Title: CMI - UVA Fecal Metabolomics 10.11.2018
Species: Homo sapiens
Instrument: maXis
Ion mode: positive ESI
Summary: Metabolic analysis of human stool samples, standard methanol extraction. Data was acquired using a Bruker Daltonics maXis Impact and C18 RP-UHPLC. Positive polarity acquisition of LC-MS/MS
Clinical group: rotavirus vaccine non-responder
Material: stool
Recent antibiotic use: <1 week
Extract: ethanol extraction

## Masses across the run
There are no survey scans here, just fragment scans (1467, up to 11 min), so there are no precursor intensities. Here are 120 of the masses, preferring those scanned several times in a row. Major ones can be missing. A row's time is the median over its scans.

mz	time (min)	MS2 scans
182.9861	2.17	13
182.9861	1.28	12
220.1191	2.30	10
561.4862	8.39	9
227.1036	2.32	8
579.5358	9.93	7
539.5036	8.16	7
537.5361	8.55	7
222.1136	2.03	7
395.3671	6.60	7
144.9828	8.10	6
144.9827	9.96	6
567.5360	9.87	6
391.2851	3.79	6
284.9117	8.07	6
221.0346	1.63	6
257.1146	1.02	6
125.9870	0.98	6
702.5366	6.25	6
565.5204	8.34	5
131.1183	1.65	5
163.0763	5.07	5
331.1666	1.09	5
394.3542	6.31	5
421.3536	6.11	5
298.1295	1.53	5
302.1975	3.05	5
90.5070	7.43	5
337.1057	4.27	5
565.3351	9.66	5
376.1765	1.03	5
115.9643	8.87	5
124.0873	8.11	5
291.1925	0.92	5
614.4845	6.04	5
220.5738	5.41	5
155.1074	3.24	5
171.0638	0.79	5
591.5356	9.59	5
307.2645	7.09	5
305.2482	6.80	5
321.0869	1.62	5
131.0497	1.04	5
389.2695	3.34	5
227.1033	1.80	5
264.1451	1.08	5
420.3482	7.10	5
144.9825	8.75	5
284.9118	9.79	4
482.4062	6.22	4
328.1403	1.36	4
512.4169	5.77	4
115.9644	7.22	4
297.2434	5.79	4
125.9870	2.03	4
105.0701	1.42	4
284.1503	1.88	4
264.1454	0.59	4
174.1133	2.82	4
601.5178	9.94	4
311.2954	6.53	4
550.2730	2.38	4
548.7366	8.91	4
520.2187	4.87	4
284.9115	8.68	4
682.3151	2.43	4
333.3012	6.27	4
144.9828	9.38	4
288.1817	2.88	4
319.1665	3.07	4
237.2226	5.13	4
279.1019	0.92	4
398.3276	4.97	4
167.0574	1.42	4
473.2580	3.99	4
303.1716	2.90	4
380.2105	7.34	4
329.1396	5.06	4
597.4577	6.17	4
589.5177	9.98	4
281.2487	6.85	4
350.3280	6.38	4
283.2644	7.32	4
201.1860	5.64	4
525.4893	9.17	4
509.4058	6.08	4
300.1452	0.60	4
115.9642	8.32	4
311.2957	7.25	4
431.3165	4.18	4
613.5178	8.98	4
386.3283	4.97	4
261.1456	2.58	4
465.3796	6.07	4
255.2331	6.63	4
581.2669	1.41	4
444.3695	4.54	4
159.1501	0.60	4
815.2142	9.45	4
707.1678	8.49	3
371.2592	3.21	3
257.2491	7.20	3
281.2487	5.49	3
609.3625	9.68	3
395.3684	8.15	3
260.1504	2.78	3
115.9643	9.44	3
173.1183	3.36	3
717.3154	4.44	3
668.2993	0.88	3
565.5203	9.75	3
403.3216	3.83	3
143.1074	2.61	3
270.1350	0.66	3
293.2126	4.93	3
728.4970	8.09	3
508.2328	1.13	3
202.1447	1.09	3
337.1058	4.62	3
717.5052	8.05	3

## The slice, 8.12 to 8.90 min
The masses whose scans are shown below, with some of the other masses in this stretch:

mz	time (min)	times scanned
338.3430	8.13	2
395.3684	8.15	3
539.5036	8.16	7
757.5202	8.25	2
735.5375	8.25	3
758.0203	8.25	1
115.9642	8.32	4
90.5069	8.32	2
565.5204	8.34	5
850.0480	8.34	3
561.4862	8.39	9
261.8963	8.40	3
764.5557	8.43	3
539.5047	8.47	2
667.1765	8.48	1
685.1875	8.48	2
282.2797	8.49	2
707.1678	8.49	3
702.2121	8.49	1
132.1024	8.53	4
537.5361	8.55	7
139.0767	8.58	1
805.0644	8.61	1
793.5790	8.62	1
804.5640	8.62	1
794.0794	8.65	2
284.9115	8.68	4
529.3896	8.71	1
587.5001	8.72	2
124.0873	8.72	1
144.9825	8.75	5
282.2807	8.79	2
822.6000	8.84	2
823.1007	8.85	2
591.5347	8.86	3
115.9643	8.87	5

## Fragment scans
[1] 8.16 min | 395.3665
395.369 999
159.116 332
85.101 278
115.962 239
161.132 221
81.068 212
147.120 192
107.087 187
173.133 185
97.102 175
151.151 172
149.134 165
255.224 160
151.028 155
Tentative composition C29H47+. A better scan would help confirm this.

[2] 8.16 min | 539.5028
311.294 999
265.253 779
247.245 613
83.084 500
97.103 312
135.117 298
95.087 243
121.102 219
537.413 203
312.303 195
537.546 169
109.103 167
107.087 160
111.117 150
Tentative composition C34H67O4+. A better scan would help confirm this. Estimated probability 0.74.
Peak formulas, by exact mass:
  m/z 97.103 C7H13+
  m/z 107.087 C8H11+
  m/z 111.117 C8H15+
  m/z 121.102 C9H13+
  m/z 135.117 C10H15+
  m/z 265.253 C18H33O+
  m/z 311.294 C20H39O2+

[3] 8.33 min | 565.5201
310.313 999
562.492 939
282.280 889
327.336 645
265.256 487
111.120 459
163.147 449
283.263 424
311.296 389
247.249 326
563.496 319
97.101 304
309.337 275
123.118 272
Tentative composition C36H69O4+. Some main peaks are unassigned, so the spectrum may be mixed.

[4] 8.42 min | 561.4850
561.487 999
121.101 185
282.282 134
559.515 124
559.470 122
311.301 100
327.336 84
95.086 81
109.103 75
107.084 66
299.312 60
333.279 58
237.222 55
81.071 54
Low-mass fragments fit 121.101 C9H13+, 95.086 C7H11+, 81.071 C6H9+.

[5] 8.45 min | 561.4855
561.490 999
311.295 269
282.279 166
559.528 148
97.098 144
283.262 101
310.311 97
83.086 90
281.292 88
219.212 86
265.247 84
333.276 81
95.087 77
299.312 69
Low-mass fragments fit 95.087 C7H11+, 83.086 C6H11+.

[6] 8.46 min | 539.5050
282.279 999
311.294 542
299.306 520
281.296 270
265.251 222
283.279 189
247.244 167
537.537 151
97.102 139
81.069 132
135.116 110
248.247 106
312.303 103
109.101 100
Tentative composition C34H67O4+. A better scan would help confirm this. Some main peaks are unassigned, so the spectrum may be mixed.

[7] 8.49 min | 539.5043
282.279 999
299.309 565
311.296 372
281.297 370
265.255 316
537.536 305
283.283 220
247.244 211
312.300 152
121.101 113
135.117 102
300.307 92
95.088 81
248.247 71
Tentative composition C34H67O4+. A better scan would help confirm this. Some main peaks are unassigned, so the spectrum may be mixed.

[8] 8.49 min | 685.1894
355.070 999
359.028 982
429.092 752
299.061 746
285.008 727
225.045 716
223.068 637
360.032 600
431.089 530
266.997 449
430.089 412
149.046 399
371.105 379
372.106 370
No confident match or formula.

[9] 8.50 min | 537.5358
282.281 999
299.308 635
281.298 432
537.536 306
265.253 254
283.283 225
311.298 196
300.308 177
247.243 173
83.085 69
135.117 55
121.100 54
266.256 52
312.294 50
[M+H]+ of C34H68N2O2; a weak lead is N-[2-(hexadecanoylamino)ethyl]hexadecanamide, CCCCCCCCCCCCCCCC(=O)NCCNC(=O)CCCCCCCCCCCCCCC or something close to it. Estimated probability 0.62.
Peak formulas, by exact mass:
  m/z 83.085 C6H11+
  m/z 135.117 C10H15+
  m/z 247.243 C18H31+
  m/z 265.253 C18H33O+
  m/z 282.281 C18H36NO+
  m/z 299.308 C18H39N2O+
  m/z 537.536 C34H69N2O2+ (precursor)

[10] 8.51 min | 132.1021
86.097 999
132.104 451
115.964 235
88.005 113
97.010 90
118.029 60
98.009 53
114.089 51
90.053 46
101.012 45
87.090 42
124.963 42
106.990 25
[M+H]+ of C6H13NO2; a weak lead is Leucine, CC(C)CC(N)C(=O)O or something close to it. Estimated probability 0.51. Class: Carboxylic acids and derivatives.
Peak formulas, by exact mass:
  m/z 86.097 C5H12N+ (CH2O2 lost)

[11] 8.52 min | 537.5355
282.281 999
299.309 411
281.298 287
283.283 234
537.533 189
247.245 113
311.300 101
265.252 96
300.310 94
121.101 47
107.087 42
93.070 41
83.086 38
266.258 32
C34H69N2O2+; most likely C34H68N2O2 as [M+H]+. No structure assigned. A better scan would help confirm this. Estimated probability 0.73.
Structure candidates for C34H68N2O2 [M+H]+, most likely first:
  0.20 N-[2-(hexadecanoylamino)ethyl]hexadecanamide, CCCCCCCCCCCCCCCC(=O)NCCNC(=O)CCCCCCCCCCCCCCC
  0.06 2-hexyl-N-[2-(2-hexyldecanoylamino)ethyl]decanamide, CCCCCCCCC(CCCCCC)C(=O)NCCNC(=O)C(CCCCCC)CCCCCCCC
  0.74 not listed
Peak formulas, by exact mass:
  m/z 93.070 C7H9+
  m/z 107.087 C8H11+
  m/z 121.101 C9H13+
  m/z 282.281 C18H36NO+
  m/z 299.309 C18H39N2O+
  m/z 537.533 C34H69N2O2+ (precursor)

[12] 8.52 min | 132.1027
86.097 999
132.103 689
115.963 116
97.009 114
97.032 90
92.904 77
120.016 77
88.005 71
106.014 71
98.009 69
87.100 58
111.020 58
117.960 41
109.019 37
[M+H]+ of C6H13NO2; a weak lead is Leucine, CC(C)CC(N)C(=O)O or something close to it. Estimated probability 0.51. Class: Carboxylic acids and derivatives.
Peak formulas, by exact mass:
  m/z 86.097 C5H12N+ (CH2O2 lost)
  m/z 132.103 C6H14NO2+ (precursor)

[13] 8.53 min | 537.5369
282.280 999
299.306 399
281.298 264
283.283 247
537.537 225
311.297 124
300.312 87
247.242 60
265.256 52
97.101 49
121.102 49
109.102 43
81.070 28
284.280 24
[M+H]+ of C34H68N2O2; a weak lead is N-[2-(hexadecanoylamino)ethyl]hexadecanamide, CCCCCCCCCCCCCCCC(=O)NCCNC(=O)CCCCCCCCCCCCCCC or something close to it. Estimated probability 0.65. Class: Fatty Acyls.
Peak formulas, by exact mass:
  m/z 97.101 C7H13+
  m/z 109.102 C8H13+
  m/z 121.102 C9H13+
  m/z 281.298 C18H37N2+
  m/z 282.280 C18H36NO+
  m/z 299.306 C18H39N2O+
  m/z 311.297 C20H39O2+
  m/z 537.537 C34H69N2O2+ (precursor)

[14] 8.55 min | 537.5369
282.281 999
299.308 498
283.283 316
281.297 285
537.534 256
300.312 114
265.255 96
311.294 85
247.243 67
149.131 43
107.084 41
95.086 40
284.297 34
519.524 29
[M+H]+ of C34H68N2O2; a weak lead is N-[2-(hexadecanoylamino)ethyl]hexadecanamide, CCCCCCCCCCCCCCCC(=O)NCCNC(=O)CCCCCCCCCCCCCCC or something close to it. Estimated probability 0.65. Class: Fatty Acyls.
Peak formulas, by exact mass:
  m/z 247.243 C18H31+
  m/z 265.255 C18H33O+
  m/z 281.297 C18H37N2+
  m/z 282.281 C18H36NO+
  m/z 299.308 C18H39N2O+
  m/z 537.534 C34H69N2O2+ (precursor)

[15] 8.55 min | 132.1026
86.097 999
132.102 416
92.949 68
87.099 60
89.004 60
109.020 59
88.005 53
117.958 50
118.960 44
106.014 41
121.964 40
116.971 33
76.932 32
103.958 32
C6H14NO2+; most likely C6H13NO2 as [M+H]+. No structure assigned. A better scan would help confirm this. Estimated probability 0.93.
Structure candidates for C6H13NO2 [M+H]+, most likely first:
  0.47 Leucine, CC(C)CC(N)C(=O)O
  0.06 Isoleucine, CCC(C)C(N)C(=O)O
  0.47 not listed
Peak formulas, by exact mass:
  m/z 86.097 C5H12N+ (CH2O2 lost)
  m/z 132.102 C6H14NO2+ (precursor)

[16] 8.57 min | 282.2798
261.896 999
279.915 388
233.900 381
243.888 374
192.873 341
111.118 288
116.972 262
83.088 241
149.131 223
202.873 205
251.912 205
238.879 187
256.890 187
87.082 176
Tentative composition C18H36NO+. Some main peaks are unassigned, so the spectrum may be mixed.

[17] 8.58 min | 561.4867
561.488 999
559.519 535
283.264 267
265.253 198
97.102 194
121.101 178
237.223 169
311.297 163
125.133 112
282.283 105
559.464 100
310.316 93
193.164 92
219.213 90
Low-mass fragments fit 125.133 C9H17+, 121.101 C9H13+, 97.102 C7H13+.

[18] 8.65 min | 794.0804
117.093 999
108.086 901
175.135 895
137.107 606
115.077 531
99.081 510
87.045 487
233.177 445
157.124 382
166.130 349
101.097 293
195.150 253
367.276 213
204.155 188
Low-mass fragments fit 137.107 C8H13N2+, 101.097 C6H13O+, 87.045 C4H7O2+.

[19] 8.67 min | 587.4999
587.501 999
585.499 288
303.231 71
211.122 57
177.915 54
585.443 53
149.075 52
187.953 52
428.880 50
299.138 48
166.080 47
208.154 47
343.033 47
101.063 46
Tentative composition C36H68NaO4+. This ion alone may not settle the call.

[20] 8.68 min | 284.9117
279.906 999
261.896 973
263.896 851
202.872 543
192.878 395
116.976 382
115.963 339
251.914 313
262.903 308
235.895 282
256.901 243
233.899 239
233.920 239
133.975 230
Likely inorganic or metal-containing ion. Estimated probability 0.65.

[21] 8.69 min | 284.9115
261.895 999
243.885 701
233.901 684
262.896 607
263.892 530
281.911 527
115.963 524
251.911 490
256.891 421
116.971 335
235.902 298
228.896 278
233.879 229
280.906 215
Likely inorganic or metal-containing ion. Estimated probability 0.65.

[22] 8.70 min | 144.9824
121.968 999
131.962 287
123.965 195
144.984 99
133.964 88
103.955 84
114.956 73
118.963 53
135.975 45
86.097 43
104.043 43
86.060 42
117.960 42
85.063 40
Likely inorganic or metal-containing ion. Estimated probability 0.80.

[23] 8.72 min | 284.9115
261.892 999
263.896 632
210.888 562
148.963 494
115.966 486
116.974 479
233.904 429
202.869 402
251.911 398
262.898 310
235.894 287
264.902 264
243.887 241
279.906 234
Likely inorganic or metal-containing ion. Estimated probability 0.65.

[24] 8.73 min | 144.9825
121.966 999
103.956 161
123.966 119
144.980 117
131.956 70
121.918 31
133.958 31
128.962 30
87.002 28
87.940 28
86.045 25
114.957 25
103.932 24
Likely inorganic or metal-containing ion. Estimated probability 0.80.

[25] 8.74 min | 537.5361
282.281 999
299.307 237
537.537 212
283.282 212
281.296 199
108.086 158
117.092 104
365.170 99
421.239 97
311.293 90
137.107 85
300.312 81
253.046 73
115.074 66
Tentative composition C34H69N2O2+. Estimated probability 0.58.
Structure candidates for C34H68N2O2 [M+H]+, most likely first:
  0.32 N-[2-(hexadecanoylamino)ethyl]hexadecanamide, CCCCCCCCCCCCCCCC(=O)NCCNC(=O)CCCCCCCCCCCCCCC
  0.04 2-hexyl-N-[2-(2-hexyldecanoylamino)ethyl]decanamide, CCCCCCCCC(CCCCCC)C(=O)NCCNC(=O)C(CCCCCC)CCCCCCCC
  0.64 not listed
Peak formulas, by exact mass:
  m/z 117.092 C6H13O2+
  m/z 281.296 C18H37N2+
  m/z 282.281 C18H36NO+
  m/z 299.307 C18H39N2O+
  m/z 537.537 C34H69N2O2+ (precursor)

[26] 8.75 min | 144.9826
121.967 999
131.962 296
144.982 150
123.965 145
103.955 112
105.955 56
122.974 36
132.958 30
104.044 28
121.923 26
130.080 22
Likely inorganic or metal-containing ion. Estimated probability 0.80.

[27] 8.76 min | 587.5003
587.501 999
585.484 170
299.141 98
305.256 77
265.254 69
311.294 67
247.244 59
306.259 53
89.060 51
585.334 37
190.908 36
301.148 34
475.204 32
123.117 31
Low-mass fragments fit 123.117 C9H15+, 89.060 C4H9O2+. Often a marker: 89.060 (polyethylene glycol unit); isomers are possible.

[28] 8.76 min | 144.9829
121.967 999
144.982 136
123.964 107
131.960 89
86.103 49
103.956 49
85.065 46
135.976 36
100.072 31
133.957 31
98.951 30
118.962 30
Likely inorganic or metal-containing ion. Estimated probability 0.80.

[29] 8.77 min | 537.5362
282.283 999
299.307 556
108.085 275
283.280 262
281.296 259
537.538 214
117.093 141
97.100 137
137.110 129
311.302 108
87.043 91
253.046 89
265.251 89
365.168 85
Tentative composition C34H69N2O2+. Some main peaks are unassigned, so the spectrum may be mixed.

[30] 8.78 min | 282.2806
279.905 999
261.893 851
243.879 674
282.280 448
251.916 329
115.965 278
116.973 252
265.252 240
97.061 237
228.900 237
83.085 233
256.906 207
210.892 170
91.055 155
Tentative composition C18H36NO+. Some main peaks are unassigned, so the spectrum may be mixed.

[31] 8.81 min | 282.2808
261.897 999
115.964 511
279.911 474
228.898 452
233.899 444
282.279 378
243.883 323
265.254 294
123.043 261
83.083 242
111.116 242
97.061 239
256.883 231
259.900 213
Mass differences fit NH3 to 265.254.

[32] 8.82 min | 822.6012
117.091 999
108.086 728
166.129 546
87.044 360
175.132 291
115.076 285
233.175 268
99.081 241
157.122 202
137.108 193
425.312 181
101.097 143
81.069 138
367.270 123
Low-mass fragments fit 137.108 C8H13N2+, 115.076 C6H11O2+, 101.097 C6H13O+, 99.081 C6H11O+, 87.044 C4H7O2+.

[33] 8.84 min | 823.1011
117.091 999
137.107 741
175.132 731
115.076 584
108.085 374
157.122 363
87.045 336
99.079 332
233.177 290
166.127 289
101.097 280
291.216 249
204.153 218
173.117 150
Low-mass fragments fit 115.076 C6H11O2+, 101.097 C6H13O+, 87.045 C4H7O2+.

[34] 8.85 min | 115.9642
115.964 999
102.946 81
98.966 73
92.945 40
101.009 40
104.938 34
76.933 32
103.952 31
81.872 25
Likely inorganic or metal-containing ion. Estimated probability 0.65.

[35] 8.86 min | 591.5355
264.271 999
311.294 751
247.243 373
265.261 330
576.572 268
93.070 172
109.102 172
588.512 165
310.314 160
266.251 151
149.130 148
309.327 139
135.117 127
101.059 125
Tentative composition C38H71O4+. Some main peaks are unassigned, so the spectrum may be mixed.

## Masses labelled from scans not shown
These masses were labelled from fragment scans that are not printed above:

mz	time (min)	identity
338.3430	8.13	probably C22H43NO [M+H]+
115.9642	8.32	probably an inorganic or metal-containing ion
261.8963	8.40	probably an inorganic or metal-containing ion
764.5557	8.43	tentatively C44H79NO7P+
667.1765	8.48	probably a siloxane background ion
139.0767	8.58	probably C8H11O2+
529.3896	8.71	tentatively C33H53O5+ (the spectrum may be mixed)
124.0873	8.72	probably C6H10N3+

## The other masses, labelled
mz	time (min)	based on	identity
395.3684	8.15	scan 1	tentatively C29H47+
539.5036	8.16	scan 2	tentatively C34H67O4+
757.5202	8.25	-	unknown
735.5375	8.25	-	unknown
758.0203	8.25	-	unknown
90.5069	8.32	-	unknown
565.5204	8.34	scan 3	tentatively C36H69O4+ (the spectrum may be mixed)
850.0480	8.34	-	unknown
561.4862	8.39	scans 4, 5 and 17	unknown
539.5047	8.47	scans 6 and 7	tentatively C34H67O4+ (the spectrum may be mixed)
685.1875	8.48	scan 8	unknown
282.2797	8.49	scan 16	tentatively C18H36NO+ (the spectrum may be mixed)
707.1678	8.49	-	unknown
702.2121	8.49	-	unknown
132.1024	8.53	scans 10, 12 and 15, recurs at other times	tentatively Leucine or an isomer, C6H13NO2 [M+H]+ (perhaps background, or a peak's tail)
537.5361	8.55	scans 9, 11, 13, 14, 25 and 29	tentatively N-[2-(hexadecanoylamino)ethyl]hexadecanamide or an isomer, C34H68N2O2 [M+H]+, usually a lab contaminant
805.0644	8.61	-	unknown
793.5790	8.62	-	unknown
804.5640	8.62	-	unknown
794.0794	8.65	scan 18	unknown
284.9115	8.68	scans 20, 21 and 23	probably an inorganic or metal-containing ion
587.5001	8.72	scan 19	tentatively C36H68NaO4+
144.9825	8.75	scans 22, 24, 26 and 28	probably an inorganic or metal-containing ion
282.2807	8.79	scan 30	tentatively C18H36NO+ (the spectrum may be mixed)
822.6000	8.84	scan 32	unknown
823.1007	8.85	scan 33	unknown
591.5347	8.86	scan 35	tentatively C38H71O4+ (the spectrum may be mixed)
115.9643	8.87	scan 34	probably an inorganic or metal-containing ion